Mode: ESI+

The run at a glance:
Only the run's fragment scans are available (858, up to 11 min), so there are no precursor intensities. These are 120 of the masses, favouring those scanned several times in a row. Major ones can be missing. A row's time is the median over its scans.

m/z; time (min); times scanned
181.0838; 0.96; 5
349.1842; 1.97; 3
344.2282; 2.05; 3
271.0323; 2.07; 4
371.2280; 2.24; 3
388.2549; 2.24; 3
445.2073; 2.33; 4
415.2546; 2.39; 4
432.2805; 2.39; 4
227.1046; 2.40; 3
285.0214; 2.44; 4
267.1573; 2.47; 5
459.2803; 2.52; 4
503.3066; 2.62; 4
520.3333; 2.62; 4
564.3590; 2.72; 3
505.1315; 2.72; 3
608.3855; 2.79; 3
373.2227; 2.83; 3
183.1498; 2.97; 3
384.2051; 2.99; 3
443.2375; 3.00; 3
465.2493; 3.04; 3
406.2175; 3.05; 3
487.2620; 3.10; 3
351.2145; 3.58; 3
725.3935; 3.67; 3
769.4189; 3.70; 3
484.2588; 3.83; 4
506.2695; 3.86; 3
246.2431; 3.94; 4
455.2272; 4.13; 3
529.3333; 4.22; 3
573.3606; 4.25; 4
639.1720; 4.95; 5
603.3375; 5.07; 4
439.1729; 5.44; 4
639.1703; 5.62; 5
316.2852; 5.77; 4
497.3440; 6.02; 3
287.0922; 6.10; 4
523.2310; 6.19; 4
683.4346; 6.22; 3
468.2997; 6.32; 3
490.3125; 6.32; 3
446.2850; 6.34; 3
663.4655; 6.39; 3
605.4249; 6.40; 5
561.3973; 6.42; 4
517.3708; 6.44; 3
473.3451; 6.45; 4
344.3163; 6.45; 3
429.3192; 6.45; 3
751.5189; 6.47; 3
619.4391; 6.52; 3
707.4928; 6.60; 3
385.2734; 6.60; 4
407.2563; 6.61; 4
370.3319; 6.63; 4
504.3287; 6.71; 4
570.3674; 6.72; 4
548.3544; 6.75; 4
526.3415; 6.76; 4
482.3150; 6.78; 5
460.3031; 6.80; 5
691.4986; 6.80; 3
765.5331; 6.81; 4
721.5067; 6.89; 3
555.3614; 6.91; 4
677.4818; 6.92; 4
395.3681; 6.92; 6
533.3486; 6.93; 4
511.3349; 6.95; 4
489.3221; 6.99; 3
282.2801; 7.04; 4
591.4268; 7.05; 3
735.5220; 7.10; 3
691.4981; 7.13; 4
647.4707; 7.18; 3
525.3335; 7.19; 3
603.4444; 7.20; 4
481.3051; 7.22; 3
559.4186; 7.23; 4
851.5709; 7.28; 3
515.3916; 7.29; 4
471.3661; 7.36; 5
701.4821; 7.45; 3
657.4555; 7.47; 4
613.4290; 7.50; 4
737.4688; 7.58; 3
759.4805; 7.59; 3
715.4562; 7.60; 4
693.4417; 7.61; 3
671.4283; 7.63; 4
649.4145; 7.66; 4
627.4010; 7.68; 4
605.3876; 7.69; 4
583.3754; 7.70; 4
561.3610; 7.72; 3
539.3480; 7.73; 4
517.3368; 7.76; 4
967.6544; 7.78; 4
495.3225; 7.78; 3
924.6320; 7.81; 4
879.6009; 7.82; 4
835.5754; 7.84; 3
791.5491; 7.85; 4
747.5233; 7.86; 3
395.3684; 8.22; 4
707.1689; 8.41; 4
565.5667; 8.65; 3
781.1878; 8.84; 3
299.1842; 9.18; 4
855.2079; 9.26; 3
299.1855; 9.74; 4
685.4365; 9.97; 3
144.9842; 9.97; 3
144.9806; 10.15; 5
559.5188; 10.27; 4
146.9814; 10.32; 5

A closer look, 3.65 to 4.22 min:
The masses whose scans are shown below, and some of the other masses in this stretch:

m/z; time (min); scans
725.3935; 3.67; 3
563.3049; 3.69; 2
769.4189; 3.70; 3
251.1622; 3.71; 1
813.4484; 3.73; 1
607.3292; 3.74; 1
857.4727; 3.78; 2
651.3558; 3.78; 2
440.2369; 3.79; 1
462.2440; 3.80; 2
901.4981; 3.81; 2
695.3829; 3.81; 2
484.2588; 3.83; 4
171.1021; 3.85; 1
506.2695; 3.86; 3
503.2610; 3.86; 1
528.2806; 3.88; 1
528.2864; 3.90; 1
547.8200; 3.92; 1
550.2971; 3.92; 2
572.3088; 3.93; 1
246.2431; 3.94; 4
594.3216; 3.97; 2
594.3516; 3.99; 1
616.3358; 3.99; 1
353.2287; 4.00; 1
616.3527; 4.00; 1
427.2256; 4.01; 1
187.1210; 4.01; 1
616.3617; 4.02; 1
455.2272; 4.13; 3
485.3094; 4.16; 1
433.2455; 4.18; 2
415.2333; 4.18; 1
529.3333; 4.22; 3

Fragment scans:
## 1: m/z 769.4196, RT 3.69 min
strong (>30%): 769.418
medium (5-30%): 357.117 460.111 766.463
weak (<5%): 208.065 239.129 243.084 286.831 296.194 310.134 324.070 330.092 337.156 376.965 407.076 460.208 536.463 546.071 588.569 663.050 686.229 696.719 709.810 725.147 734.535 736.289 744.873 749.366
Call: Tentative composition C34H66NaO17+. This ion alone may not settle the call.

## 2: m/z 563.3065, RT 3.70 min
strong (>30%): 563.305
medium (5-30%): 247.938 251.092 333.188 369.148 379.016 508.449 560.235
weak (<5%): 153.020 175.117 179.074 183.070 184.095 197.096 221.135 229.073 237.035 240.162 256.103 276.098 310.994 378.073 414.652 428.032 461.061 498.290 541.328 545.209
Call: Tentative composition C25H48NaO12+. This ion alone may not settle the call.

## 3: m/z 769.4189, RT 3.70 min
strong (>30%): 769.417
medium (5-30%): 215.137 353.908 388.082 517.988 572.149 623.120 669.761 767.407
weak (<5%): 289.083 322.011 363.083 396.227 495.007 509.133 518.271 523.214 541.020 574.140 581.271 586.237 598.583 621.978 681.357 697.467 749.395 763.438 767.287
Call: Tentative composition C34H66NaO17+. This ion alone may not settle the call.

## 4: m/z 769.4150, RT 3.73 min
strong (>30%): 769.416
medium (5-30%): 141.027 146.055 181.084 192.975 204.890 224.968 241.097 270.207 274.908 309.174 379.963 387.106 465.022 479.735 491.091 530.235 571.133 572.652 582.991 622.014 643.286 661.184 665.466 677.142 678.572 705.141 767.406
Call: Tentative composition C34H66NaO17+. This ion alone may not settle the call.

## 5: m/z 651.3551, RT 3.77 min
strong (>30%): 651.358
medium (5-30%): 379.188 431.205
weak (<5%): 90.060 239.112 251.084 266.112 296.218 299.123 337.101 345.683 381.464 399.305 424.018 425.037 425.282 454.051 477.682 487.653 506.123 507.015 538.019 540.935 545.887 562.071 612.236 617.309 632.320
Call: Ion formula C29H56NaO14+; adduct and structure open. This ion alone may not settle the call.

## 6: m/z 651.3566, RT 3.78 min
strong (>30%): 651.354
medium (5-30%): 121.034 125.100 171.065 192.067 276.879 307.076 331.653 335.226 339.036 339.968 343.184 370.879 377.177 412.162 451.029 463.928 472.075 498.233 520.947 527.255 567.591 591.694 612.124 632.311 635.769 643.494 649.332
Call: Ion formula C29H56NaO14+; adduct and structure open. This ion alone may not settle the call.

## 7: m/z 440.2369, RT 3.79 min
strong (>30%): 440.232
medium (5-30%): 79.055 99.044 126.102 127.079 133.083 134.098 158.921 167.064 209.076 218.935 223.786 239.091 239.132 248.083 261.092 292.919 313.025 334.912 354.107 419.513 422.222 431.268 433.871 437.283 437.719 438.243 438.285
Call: Low-mass fragments fit 126.102 C6H12N3+, 99.044 C5H7O2+.

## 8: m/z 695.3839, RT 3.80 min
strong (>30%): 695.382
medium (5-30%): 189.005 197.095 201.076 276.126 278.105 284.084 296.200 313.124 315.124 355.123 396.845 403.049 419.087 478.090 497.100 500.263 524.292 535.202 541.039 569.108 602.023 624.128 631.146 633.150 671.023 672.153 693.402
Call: Tentative composition C31H60NaO15+. This ion alone may not settle the call.

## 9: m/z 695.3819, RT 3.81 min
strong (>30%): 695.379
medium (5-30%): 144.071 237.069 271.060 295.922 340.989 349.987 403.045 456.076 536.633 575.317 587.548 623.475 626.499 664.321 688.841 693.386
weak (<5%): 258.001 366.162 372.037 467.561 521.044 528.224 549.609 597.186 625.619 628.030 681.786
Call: Ion formula C31H60NaO15+; adduct and structure open. This ion alone may not settle the call.

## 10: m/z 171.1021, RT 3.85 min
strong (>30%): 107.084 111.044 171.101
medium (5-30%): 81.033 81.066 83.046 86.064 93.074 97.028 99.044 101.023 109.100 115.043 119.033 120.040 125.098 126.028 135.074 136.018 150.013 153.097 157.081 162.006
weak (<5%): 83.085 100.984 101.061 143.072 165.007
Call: Tentative composition C9H15O3+.

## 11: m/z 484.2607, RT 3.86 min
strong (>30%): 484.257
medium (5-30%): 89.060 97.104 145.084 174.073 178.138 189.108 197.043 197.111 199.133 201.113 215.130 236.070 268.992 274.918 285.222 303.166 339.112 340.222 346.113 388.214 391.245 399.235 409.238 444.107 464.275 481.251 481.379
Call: Low-mass fragments fit 89.060 C4H9O2+.

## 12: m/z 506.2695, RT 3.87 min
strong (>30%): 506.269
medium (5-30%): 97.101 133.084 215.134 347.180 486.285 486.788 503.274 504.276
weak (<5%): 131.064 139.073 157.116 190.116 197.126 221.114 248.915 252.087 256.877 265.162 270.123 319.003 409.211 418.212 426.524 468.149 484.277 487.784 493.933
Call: Tentative composition C25H41NNaO8+. This ion alone may not settle the call.

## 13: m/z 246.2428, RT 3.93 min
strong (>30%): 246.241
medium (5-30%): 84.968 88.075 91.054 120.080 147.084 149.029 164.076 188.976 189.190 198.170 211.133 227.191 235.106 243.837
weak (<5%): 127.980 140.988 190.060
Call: Tentative composition C14H32NO2+.

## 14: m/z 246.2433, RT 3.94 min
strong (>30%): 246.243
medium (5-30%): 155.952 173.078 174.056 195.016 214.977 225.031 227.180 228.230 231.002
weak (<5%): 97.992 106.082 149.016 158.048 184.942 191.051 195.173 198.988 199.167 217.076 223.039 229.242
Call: Ion formula C14H32NO2+; adduct and structure open. A better scan would help confirm this.

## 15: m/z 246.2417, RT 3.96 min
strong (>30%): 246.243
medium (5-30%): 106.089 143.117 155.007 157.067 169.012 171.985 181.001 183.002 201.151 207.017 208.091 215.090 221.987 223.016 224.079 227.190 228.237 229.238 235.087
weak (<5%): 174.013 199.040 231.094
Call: Ion formula C14H32NO2+; adduct and structure open. A better scan would help confirm this.

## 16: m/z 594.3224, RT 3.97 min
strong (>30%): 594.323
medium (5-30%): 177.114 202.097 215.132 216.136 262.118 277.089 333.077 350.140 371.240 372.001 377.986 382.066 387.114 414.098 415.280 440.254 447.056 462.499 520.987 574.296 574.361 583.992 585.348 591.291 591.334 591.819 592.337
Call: Tentative composition C24H49N3NaO12+. This ion alone may not settle the call.

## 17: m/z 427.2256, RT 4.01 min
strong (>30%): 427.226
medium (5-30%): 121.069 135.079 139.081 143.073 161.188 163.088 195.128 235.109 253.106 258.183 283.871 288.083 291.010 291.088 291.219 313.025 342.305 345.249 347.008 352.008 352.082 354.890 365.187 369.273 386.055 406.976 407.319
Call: Tentative composition C21H34F2NaO5+. This ion alone may not settle the call.

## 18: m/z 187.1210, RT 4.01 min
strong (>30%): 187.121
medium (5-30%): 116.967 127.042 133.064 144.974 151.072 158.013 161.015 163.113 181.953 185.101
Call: Tentative composition C10H16N2Na+. This ion alone may not settle the call.

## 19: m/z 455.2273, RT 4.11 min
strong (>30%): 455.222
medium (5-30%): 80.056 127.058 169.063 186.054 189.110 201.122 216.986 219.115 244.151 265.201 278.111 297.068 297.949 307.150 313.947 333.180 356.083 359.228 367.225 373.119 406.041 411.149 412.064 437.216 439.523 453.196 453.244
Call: Tentative composition C21H36NaO9+. A better scan would help confirm this.

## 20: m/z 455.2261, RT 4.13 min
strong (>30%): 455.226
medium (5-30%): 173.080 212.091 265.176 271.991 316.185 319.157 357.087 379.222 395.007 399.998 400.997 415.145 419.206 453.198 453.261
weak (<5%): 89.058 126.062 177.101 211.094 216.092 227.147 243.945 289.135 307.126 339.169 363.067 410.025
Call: Tentative composition C21H36NaO9+. A better scan would help confirm this.

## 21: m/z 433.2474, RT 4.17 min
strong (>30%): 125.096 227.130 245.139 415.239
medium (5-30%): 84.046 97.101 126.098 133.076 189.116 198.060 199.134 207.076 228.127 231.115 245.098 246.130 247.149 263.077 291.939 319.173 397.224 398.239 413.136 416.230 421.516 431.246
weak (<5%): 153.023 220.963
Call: Low-mass fragments fit 133.076 C8H9N2+, 125.096 C8H13O+, 97.101 C7H13+.

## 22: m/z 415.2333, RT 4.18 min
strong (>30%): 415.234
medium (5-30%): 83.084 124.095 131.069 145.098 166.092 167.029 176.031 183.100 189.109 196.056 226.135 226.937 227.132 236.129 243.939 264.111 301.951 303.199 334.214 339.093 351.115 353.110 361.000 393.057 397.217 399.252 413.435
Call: Tentative composition C21H35O8+. A better scan would help confirm this.

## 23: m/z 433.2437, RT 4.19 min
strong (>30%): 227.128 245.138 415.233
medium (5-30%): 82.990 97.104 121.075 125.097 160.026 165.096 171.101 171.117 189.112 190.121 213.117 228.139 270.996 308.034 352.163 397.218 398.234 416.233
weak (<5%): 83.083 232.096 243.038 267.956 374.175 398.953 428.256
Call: Tentative composition C21H37O9+.
Peaks: 125.097 = C8H13O+; 171.101 = C9H15O3+; 171.117 = C13H15+; 189.112 = C9H17O4+; 227.128 = C12H19O4+; 245.138 = C12H21O5+; 415.233 = C21H35O8+

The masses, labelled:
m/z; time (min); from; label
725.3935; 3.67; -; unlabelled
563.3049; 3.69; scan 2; tentatively C25H48NaO12+
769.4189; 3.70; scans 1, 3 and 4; tentatively C34H66NaO17+
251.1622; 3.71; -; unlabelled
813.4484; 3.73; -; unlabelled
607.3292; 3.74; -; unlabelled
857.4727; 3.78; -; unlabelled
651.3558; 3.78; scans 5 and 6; probably C29H56NaO14+
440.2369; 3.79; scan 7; unlabelled
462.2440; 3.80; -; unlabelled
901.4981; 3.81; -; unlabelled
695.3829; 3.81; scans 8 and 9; tentatively C31H60NaO15+
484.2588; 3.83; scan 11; unlabelled
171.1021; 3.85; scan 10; tentatively C9H15O3+
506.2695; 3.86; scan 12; tentatively C25H41NNaO8+
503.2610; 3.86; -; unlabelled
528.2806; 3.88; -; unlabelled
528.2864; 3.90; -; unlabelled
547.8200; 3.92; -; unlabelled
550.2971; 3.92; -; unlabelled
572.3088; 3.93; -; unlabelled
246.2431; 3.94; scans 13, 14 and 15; tentatively C14H32NO2+
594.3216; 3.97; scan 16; tentatively C24H49N3NaO12+
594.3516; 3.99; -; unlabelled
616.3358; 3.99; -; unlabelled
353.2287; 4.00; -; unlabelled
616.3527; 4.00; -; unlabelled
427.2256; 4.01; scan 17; tentatively C21H34F2NaO5+
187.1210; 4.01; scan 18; tentatively C10H16N2Na+
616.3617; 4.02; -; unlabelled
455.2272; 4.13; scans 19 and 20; tentatively C21H36NaO9+
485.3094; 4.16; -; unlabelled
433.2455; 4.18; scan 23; tentatively C21H37O9+
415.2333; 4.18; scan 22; tentatively C21H35O8+
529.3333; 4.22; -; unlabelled